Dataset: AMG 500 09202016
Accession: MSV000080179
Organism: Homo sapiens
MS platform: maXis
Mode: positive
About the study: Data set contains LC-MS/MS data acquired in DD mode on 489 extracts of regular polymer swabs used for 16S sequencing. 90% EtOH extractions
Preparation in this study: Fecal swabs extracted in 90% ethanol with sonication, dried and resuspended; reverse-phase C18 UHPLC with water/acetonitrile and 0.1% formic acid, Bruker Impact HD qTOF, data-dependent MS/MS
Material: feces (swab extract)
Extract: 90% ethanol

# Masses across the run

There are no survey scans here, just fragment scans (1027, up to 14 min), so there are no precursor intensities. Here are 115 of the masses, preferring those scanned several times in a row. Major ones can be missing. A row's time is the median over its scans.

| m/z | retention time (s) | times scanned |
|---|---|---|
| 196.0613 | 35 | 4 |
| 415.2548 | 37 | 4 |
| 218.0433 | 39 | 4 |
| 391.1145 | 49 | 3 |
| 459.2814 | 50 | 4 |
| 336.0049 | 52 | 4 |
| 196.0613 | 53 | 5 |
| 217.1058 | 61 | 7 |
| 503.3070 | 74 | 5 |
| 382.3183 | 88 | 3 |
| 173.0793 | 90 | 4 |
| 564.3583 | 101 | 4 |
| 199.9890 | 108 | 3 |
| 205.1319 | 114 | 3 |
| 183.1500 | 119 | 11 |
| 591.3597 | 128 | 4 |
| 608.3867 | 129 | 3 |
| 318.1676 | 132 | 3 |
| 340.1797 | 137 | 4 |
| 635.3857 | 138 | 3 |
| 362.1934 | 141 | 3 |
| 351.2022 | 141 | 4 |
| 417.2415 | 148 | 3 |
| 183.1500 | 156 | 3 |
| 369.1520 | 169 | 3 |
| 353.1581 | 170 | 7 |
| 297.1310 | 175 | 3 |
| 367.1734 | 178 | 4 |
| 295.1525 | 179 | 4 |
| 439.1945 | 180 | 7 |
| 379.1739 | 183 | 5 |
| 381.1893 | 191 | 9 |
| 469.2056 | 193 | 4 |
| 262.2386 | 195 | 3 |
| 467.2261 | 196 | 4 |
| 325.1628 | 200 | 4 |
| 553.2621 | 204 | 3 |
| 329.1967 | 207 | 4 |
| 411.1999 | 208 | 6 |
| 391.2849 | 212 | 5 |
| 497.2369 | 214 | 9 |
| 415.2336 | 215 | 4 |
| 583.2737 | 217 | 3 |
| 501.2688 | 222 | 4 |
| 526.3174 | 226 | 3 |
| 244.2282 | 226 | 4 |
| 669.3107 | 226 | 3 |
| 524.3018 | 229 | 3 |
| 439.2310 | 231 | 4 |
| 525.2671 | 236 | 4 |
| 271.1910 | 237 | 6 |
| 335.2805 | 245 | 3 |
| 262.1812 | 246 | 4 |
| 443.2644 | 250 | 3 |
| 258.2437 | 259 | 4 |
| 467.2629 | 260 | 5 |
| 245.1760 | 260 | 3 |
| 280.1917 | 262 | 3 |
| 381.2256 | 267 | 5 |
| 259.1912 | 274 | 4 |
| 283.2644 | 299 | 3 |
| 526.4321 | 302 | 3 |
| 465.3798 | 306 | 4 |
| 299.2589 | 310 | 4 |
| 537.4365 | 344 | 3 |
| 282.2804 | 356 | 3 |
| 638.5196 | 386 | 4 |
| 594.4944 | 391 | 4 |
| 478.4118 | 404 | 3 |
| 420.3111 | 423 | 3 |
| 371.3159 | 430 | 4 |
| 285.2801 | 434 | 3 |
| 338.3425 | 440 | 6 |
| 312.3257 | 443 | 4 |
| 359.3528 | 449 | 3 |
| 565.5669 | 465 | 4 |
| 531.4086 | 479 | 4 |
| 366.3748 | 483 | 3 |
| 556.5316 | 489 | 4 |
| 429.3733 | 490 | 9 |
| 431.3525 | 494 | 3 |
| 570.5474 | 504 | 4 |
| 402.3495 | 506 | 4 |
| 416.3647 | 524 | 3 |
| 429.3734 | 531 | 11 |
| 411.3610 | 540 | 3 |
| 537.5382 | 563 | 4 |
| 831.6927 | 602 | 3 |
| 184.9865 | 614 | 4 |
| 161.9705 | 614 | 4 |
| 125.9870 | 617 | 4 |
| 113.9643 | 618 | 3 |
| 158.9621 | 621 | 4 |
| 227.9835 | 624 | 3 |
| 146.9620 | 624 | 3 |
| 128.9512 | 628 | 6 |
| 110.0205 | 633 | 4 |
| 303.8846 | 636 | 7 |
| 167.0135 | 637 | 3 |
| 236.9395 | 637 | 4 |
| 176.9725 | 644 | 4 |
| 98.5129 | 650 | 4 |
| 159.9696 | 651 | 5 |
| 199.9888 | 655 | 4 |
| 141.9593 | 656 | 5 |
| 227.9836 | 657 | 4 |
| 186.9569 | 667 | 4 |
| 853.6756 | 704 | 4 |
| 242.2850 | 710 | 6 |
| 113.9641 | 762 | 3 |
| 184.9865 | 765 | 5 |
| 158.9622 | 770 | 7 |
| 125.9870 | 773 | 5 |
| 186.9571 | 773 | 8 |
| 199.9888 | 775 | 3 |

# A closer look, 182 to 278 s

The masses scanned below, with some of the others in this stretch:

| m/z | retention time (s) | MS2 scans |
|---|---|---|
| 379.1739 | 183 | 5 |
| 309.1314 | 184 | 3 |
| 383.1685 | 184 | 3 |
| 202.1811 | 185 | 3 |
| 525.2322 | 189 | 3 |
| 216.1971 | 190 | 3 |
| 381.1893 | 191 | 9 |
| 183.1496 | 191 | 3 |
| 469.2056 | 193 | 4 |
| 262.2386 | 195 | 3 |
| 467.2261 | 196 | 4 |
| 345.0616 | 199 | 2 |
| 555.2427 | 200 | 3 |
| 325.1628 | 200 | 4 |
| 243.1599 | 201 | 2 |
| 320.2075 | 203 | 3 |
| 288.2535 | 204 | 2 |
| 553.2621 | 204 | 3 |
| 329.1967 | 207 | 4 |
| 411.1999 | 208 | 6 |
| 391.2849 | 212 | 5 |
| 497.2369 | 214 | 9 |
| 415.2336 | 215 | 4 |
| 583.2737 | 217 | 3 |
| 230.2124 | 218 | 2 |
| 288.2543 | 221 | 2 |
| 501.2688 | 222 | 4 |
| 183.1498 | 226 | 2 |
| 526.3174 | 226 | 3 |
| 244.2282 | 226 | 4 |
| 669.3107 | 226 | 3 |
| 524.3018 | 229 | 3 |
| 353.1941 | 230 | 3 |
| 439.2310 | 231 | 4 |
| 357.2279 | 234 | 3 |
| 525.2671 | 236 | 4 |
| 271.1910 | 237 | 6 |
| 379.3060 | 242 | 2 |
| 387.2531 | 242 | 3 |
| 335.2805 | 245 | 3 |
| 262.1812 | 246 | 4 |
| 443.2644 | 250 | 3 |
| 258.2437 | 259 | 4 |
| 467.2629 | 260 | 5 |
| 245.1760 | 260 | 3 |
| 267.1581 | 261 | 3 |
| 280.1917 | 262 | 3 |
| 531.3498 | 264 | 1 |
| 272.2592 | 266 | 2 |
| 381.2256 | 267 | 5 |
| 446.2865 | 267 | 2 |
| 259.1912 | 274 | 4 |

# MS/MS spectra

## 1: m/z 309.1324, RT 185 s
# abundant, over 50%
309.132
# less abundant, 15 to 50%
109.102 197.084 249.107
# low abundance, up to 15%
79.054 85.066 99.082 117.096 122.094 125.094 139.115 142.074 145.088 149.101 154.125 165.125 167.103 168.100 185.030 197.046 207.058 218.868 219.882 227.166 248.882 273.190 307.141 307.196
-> Ion formula probably C14H22NaO6+. A better scan would help confirm this.

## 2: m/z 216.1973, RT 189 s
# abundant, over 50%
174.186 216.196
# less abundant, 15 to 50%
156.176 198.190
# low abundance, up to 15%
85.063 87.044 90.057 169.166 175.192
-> Likely formula C12H25NO2 ([M+H]+, ion C12H26NO2+).
Peak assignments: m/z 87.044 C4H7O2+; m/z 156.176 C10H22N+ (C2H4O2 lost); m/z 174.186 C10H24NO+ (C2H2O lost); m/z 216.196 C12H26NO2+ precursor
Possible structures for C12H25NO2 [M+H]+ (probability): CCCCCCCCN(CCO)C(C)=O (in silico), p=20%; other, p=80%

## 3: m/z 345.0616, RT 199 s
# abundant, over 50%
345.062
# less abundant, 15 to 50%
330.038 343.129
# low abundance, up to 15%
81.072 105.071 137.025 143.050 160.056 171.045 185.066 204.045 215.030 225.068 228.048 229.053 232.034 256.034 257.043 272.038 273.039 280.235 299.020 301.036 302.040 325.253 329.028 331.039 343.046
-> Likely formula C17H12O8 ([M+H]+, ion C17H13O8+). Likely class: Flavonoids.
Peak assignments: m/z 171.045 C11H7O2+; m/z 257.043 C14H9O5+ (C3H4O3 lost); m/z 273.039 C14H9O6+ (C3H4O2 lost); m/z 329.028 C16H9O8+ (CH4 lost); m/z 330.038 C16H10O8+•; m/z 345.062 C17H13O8+ precursor
Possible structures for C17H12O8 [M+H]+ (probability): 5,3',4'-Trihydroxy-3-methoxy-6,7-methylenedioxyflavone, COc1c(-c2ccc(O)c(O)c2)oc2cc3c(c(O)c2c1=O)OCO3, p=5%; COc1cc2c(=O)oc3c(OC)c(O)cc4c(=O)oc(c1OC)c2c34, p=3%; COc1c(-c2ccc(O)c(O)c2)oc2c3oc(c3O)c(OC)c2c1=O, p=3%; other, p=89%

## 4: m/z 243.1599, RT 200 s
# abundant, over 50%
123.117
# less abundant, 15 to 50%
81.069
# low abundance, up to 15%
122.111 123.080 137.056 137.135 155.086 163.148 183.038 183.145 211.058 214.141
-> Likely formula C13H22O4 ([M+H]+, ion C13H23O4+).
Peak assignments: m/z 81.069 C6H9+; m/z 123.080 C8H11O+; m/z 123.117 C9H15+; m/z 155.086 C12H11+; m/z 163.148 C12H19+ (CH4O4 lost)
Possible structures for C13H22O4 [M+H]+ (probability): [2-(acetyloxymethyl)-3-methylcyclohexyl]methyl acetate, CC(=O)OCC1CCCC(C)C1COC(C)=O, p=7%; [2-(acetyloxymethyl)cycloheptyl]methyl acetate, CC(=O)OCC1CCCCCC1COC(C)=O, p=3%; other, p=90%

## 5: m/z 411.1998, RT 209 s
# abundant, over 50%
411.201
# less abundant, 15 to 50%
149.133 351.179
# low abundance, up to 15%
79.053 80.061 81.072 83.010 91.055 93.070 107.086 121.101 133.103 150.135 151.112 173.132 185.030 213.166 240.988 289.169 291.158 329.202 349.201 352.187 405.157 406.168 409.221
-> Likely formula C19H32O8 ([M+Na]+, ion C19H32NaO8+). Likely class: Carboxylic acids and derivatives.
Peak assignments: m/z 83.010 C2H4NaO2+; m/z 91.055 C7H7+; m/z 93.070 C7H9+; m/z 107.086 C8H11+; m/z 121.101 C9H13+; m/z 149.133 C11H17+; m/z 411.201 C19H32NaO8+ precursor

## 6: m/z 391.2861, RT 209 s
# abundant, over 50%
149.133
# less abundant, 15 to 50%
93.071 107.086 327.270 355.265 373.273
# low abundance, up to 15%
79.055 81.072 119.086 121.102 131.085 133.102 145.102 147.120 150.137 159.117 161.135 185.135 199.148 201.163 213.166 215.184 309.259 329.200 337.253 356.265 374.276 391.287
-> Likely formula C24H38O4 ([M+H]+, ion C24H39O4+). Likely class: Steroids and steroid derivatives.
Peak assignments: m/z 79.055 C6H7+; m/z 93.071 C7H9+; m/z 107.086 C8H11+; m/z 119.086 C9H11+; m/z 121.102 C9H13+; m/z 131.085 C10H11+; m/z 133.102 C10H13+; m/z 145.102 C11H13+; m/z 149.133 C11H17+; m/z 199.148 C15H19+; m/z 201.163 C15H21+; m/z 309.259 C23H33+; m/z 327.270 C23H35O+ (CH2O2 + H2O lost); m/z 337.253 C24H33O+ (3 H2O lost); m/z 355.265 C24H35O2+ (2 H2O lost); m/z 373.273 C24H37O3+ (H2O lost); m/z 391.287 C24H39O4+ precursor
Possible structures for C24H38O4 [M+H]+ (probability): 12-Ketolithocholic acid, CC(CCC(=O)O)C1CCC2C3CCC4CC(O)CCC4(C)C3CC(=O)C12C, p=21%; 3beta-Hydroxy-11-oxo-5beta-cholan-24-oic Acid, CC(CCC(=O)O)C1CCC2C3CCC4CC(O)CCC4(C)C3C(=O)CC12C, p=6%; 3a,7k-chenodeoxy-cholic-acid, CC(CCC(=O)O)C1CCC2C3C(=O)CC4CC(O)CCC4(C)C3CCC12C, p=6%; 7beta-Hydroxy-12-oxo-5beta-cholan-24-oic Acid, CC(CCC(=O)O)C1CCC2C3C(O)CC4CCCCC4(C)C3CC(=O)C12C, p=3%; other, p=64%

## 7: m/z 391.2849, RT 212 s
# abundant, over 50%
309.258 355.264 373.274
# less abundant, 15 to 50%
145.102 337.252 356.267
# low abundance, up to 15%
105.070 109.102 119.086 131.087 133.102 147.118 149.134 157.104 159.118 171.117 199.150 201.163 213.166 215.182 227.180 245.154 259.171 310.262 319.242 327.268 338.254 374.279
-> 12-Ketolithocholic acid, C24H38O4, [M+H]+, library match (level 2). SMILES CC(CCC(=O)O)C1CCC2C3CCC4CC(O)CCC4(C)C3CC(=O)C12C.
Peak assignments: m/z 105.070 C8H9+; m/z 109.102 C8H13+; m/z 119.086 C9H11+; m/z 133.102 C10H13+; m/z 145.102 C11H13+; m/z 147.118 C11H15+; m/z 159.118 C12H15+; m/z 171.117 C13H15+; m/z 201.163 C15H21+; m/z 227.180 C17H23+; m/z 245.154 C16H21O2+; m/z 259.171 C17H23O2+; m/z 309.258 C23H33+; m/z 319.242 C24H31+; m/z 327.268 C23H35O+ (CH2O2 + H2O lost); m/z 337.252 C24H33O+ (3 H2O lost); m/z 355.264 C24H35O2+ (2 H2O lost); m/z 373.274 C24H37O3+ (H2O lost)

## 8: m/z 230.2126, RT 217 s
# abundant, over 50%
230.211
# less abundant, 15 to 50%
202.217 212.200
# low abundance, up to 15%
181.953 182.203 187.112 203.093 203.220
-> Likely formula C13H27NO2 ([M+H]+, ion C13H28NO2+).
Peak assignments: m/z 202.217 C12H28NO+ (CO lost); m/z 212.200 C13H26NO+ (H2O lost); m/z 230.211 C13H28NO2+ precursor

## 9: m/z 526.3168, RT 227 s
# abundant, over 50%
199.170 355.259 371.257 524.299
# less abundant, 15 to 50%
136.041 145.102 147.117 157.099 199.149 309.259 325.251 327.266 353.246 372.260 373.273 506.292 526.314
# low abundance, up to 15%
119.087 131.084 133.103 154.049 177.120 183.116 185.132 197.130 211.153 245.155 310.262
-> Small ions: 147.117 C11H15+, 145.102 C11H13+. Formula: undetermined. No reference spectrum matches.

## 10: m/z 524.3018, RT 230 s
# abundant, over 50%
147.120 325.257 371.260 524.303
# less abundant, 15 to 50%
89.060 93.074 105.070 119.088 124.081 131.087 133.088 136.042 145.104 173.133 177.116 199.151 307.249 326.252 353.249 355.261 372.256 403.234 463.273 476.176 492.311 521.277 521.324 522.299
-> Small ions: 173.133 C13H17+, 105.070 C8H9+, 89.060 C4H9O2+. Candidate ion formulas, none certain: C28H46NO6S+ 0.48. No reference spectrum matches.

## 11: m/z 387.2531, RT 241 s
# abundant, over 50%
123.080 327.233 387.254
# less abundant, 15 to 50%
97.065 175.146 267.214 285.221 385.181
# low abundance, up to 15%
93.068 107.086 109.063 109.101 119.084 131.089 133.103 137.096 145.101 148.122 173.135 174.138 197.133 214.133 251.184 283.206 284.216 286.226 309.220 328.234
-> [M+H]+ of C24H34O4. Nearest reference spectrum Medroxyprogesterone acetate, CC(=O)OC1(C(C)=O)CCC2C3CC(C)C4=CC(=O)CCC4(C)C3CCC21C; the fit is partial, so an isomer is as likely. Alternative with the same formula: CC(=O)OC1(C(C)=O)CCC2C3CC(C)=C4CC(=O)CCC4(C)C3CCC21C. Belongs to Lipids and lipid-like molecules / Steroids and steroid derivatives.
Peak assignments: m/z 97.065 C6H9O+; m/z 123.080 C8H11O+; m/z 137.096 C9H13O+; m/z 145.101 C11H13+; m/z 197.133 C15H17+; m/z 283.206 C20H27O+; m/z 285.221 C20H29O+; m/z 309.220 C22H29O+ (C2H6O3 lost); m/z 327.233 C22H31O2+ (C2H4O2 lost); m/z 387.254 C24H35O4+ precursor

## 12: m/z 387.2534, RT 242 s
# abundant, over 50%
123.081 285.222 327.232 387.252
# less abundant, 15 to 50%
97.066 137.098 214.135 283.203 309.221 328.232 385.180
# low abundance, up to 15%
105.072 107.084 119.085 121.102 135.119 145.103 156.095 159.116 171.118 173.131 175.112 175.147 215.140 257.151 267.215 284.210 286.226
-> Tentative: Medroxyprogesterone acetate (C24H34O4, [M+H]+), CC(=O)OC1(C(C)=O)CCC2C3CC(C)C4=CC(=O)CCC4(C)C3CCC21C, or a close isomer. The isomer CC(=O)OC1(C(C)=O)CCC2C3CC(C)=C4CC(=O)CCC4(C)C3CCC21C fits about as well. (Lipids and lipid-like molecules / Steroids and steroid derivatives).
Peak assignments: m/z 97.066 C6H9O+; m/z 119.085 C9H11+; m/z 123.081 C8H11O+; m/z 159.116 C12H15+; m/z 171.118 C13H15+; m/z 173.131 C13H17+; m/z 175.112 C12H15O+; m/z 175.147 C13H19+; m/z 214.135 C15H18O+•; m/z 285.222 C20H29O+; m/z 309.221 C22H29O+ (C2H6O3 lost); m/z 327.232 C22H31O2+ (C2H4O2 lost); m/z 387.252 C24H35O4+ precursor

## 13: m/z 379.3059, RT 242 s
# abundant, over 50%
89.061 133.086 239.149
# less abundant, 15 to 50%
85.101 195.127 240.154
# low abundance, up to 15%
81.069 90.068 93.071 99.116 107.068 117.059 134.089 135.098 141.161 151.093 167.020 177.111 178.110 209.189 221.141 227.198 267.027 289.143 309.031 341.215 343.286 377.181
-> Likely formula C20H42O6 ([M+H]+, ion C20H43O6+). Likely class: Organooxygen compounds.
Peak assignments: m/z 85.101 C6H13+; m/z 89.061 C4H9O2+; m/z 99.116 C7H15+; m/z 133.086 C6H13O3+; m/z 177.111 C8H17O4+; m/z 239.149 C10H23O6+
Possible structures for C20H42O6 [M+H]+ (probability): 2-[2-[2-[2-(2-decoxyethoxy)ethoxy]ethoxy]ethoxy]ethanol, CCCCCCCCCCOCCOCCOCCOCCOCCO, p=43%; CCCCCCCCC(C)OCCOCCOCCOCCOCCO, p=17%; CCCCCCC(C)CCOCCOCCOCCOCCOCCO, p=4%; other, p=36%

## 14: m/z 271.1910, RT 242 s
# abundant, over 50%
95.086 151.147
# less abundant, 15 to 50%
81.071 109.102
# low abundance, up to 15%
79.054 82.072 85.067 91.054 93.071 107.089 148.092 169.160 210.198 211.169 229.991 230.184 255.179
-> Likely formula C15H26O4 ([M+H]+, ion C15H27O4+).
Peak assignments: m/z 79.054 C6H7+; m/z 81.071 C6H9+; m/z 91.054 C7H7+; m/z 95.086 C7H11+; m/z 151.147 C11H19+; m/z 211.169 C13H23O2+ (C2H4O2 lost)
Possible structures for C15H26O4 [M+H]+ (probability): [(Z)-2-acetyloxyundec-5-enyl] acetate, CCCCCC=CCCC(COC(C)=O)OC(C)=O, p=8%; CC(=O)OCCC1C(C)(C)CCCC1(C)OC(C)=O, p=4%; CCCCCC=CCC(CCOC(C)=O)OC(C)=O (in silico), p=3%; other, p=85%

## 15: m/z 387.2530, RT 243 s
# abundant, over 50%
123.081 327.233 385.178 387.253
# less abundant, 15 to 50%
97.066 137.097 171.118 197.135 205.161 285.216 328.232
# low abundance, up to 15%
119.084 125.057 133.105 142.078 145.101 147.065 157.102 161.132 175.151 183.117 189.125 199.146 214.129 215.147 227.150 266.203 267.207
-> [M+H]+ of C24H34O4; probably Medroxyprogesterone acetate, CC(=O)OC1(C(C)=O)CCC2C3CC(C)C4=CC(=O)CCC4(C)C3CCC21C or a near isomer. Likely class: Steroids and steroid derivatives.
Peak assignments: m/z 97.066 C6H9O+; m/z 123.081 C8H11O+; m/z 145.101 C11H13+; m/z 147.065 C6H11O4+; m/z 161.132 C12H17+; m/z 183.117 C14H15+; m/z 266.203 C20H26+•; m/z 327.233 C22H31O2+ (C2H4O2 lost); m/z 387.253 C24H35O4+ precursor
Possible structures for C24H34O4 [M+H]+ (probability): Medroxyprogesterone acetate, CC(=O)OC1(C(C)=O)CCC2C3CC(C)C4=CC(=O)CCC4(C)C3CCC21C, p=41%; CC(=O)OC1(C(C)=O)CCC2C3CCC4=C(C)C(=O)CCC4(C)C3CCC21C, p=11%; CC(=O)OC1(C(C)=O)CCC2C3CCC4=CC(=O)CC(C)C4(C)C3CCC21C, p=7%; CC(=O)OC1(C)C(=O)CCC2C3CC(C)C4=CC(=O)CCC4(C)C3CCC21C, p=5%; other, p=36%

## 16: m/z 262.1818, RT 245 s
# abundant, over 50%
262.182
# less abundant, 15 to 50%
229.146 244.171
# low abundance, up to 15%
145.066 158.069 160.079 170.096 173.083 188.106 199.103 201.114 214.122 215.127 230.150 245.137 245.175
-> Likely formula C16H23NO2 ([M+H]+, ion C16H24NO2+).
Peak assignments: m/z 145.066 C10H9O+; m/z 173.083 C11H11NO+•; m/z 188.106 C12H14NO+ (C4H10O lost); m/z 214.122 C14H16NO+; m/z 229.146 C15H19NO+•; m/z 244.171 C16H22NO+ (H2O lost); m/z 262.182 C16H24NO2+ precursor

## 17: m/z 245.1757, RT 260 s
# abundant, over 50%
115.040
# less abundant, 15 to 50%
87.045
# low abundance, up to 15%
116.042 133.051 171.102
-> Likely formula C13H24O4 ([M+H]+, ion C13H25O4+). Likely class: Fatty Acyls.
Peak assignments: m/z 87.045 C4H7O2+; m/z 115.040 C5H7O3+; m/z 171.102 C9H15O3+ (C4H10O lost)
Possible structures for C13H24O4 [M+H]+ (probability): dibutyl pentanedioate, CCCCOC(=O)CCCC(=O)OCCCC, p=11%; bis(2-methylpropyl) pentanedioate, CC(C)COC(=O)CCCC(=O)OCC(C)C, p=9%; dibutyl 2-methylbutanedioate, CCCCOC(=O)CC(C)C(=O)OCCCC, p=6%; other, p=74%

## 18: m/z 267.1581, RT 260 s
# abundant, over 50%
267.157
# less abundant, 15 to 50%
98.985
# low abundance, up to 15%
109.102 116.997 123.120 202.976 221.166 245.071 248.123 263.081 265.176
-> Appears at about the same time as scan 17, and together they fit one molecule, C13H24O4, as [M+H]+ there and [M+Na]+ here. The ion is then C13H24NaO4+.
Peak assignments: m/z 109.102 C8H13+; m/z 267.157 C13H24NaO4+ precursor

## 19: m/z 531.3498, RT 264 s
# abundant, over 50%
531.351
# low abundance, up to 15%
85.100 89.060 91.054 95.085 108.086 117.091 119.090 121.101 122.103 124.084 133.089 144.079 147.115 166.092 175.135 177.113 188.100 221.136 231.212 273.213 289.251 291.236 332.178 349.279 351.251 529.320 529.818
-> Ion formula probably C26H52NaO9+. This ion alone may not settle the call.

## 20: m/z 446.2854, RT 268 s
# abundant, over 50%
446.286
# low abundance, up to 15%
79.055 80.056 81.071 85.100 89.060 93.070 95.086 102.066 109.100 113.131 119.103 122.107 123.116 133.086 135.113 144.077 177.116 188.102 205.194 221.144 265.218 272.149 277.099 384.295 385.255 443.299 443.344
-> Small ions: 133.086 C6H13O3+, 123.116 C9H15+, 113.131 C8H17+, 109.100 C8H13+, 95.086 C7H11+, 93.070 C7H9+, 89.060 C4H9O2+, 85.100 C6H13+. Formula: undetermined. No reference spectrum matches.

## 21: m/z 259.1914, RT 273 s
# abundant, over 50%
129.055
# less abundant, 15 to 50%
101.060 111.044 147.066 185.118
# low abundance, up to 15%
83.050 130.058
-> [M+H]+, C14H26O4, CCCCOC(=O)CCCCC(=O)OCCCC, dibutyladipate [level 2] No standard was run, so an isomer is possible. Class: Lipids and lipid-like molecules > Fatty Acyls.
Peak assignments: m/z 83.050 C5H7O+; m/z 101.060 C5H9O2+ (piece *C(=O)OCCCC); m/z 111.044 C6H7O2+; m/z 129.055 C6H9O3+

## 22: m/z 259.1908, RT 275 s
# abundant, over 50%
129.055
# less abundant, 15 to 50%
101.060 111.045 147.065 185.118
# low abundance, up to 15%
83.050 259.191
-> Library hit: dibutyladipate; C14H26O4; [M+H]+; CCCCOC(=O)CCCCC(=O)OCCCC. (Lipids and lipid-like molecules / Fatty Acyls).
Peak assignments: m/z 101.060 C5H9O2+ (piece *C(=O)OCCCC); m/z 111.045 C6H7O2+; m/z 129.055 C6H9O3+; m/z 147.065 C6H11O4+; m/z 185.118 C10H17O3+ (piece *C(=O)CCCCC(=O)OCCCC); m/z 259.191 C14H27O4+ precursor

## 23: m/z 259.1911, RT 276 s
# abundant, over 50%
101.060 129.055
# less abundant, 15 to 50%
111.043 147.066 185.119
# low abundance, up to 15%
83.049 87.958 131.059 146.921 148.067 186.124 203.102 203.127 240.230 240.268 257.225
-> [M+H]+, C14H26O4, CCCCOC(=O)CCCCC(=O)OCCCC, dibutyladipate [level 2].
Peak assignments: m/z 83.049 C5H7O+; m/z 101.060 C5H9O2+ (piece *C(=O)OCCCC); m/z 111.043 C6H7O2+; m/z 129.055 C6H9O3+; m/z 147.066 C6H11O4+; m/z 203.127 C10H19O4+ (piece *OC(=O)CCCCC(=O)OCCCC)

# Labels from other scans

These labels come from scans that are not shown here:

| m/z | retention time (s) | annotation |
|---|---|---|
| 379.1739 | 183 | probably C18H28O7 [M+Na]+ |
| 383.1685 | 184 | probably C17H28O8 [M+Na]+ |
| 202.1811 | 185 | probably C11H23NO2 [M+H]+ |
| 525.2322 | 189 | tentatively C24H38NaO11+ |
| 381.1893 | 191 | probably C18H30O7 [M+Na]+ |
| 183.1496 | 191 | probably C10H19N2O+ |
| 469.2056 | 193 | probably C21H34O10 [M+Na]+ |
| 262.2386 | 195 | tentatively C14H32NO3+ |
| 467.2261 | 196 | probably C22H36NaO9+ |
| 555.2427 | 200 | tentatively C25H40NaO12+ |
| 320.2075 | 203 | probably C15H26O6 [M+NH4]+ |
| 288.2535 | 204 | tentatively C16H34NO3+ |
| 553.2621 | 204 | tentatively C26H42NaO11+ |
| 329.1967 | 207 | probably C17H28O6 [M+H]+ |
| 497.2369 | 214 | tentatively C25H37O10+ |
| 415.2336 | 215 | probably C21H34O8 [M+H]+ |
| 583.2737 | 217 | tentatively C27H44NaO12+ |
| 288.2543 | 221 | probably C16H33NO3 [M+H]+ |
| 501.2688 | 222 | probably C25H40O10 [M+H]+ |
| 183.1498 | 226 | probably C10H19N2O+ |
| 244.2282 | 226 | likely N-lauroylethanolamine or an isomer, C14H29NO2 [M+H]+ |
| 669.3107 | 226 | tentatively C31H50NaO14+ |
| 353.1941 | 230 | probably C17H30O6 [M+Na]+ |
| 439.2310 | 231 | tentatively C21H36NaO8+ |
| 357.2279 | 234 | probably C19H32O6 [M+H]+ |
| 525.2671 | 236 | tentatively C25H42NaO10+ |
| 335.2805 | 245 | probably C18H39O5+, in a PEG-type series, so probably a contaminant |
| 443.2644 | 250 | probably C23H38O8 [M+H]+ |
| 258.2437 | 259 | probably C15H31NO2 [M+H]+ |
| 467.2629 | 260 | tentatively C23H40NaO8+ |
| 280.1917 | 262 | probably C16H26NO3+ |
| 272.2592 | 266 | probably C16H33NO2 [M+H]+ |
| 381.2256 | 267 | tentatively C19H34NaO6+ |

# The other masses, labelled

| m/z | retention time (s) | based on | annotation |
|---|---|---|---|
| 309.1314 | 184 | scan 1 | tentatively C14H22NaO6+ |
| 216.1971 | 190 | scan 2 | probably C12H25NO2 [M+H]+ |
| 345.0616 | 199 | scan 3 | probably C17H12O8 [M+H]+ |
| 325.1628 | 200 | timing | probably [M+Na]+ of the molecule that gives 320.2075 (C15H26O6) |
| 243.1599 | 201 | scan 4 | probably C13H22O4 [M+H]+ |
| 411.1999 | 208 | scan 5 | probably C19H32O8 [M+Na]+ |
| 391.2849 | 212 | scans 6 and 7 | putatively 12-Ketolithocholic acid, C24H38O4 [M+H]+ |
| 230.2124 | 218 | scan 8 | probably C13H27NO2 [M+H]+ |
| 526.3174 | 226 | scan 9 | unknown |
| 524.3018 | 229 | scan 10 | unknown |
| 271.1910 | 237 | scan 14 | probably C15H26O4 [M+H]+ |
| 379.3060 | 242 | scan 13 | probably C20H42O6 [M+H]+, in a PEG-type series, so probably a contaminant |
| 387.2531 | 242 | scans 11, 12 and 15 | likely Medroxyprogesterone acetate or an isomer, C24H34O4 [M+H]+ |
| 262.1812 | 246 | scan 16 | probably C16H23NO2 [M+H]+ |
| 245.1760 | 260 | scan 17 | probably C13H24O4 [M+H]+ |
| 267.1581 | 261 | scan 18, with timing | probably [M+Na]+ of the molecule that gives 245.1760 (C13H24O4) |
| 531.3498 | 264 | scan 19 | tentatively C26H52NaO9+ |
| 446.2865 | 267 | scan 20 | unknown |
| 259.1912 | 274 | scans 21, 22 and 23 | putatively dibutyladipate, C14H26O4 [M+H]+, usually a lab contaminant |

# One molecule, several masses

- At 203 s, 2 masses probably come from one molecule, C15H26O6: 320.2075 [M+NH4]+ and 325.1628 [M+Na]+.
- At 260 s, 2 masses probably come from one molecule, C13H24O4: 245.1760 [M+H]+ and 267.1581 [M+Na]+.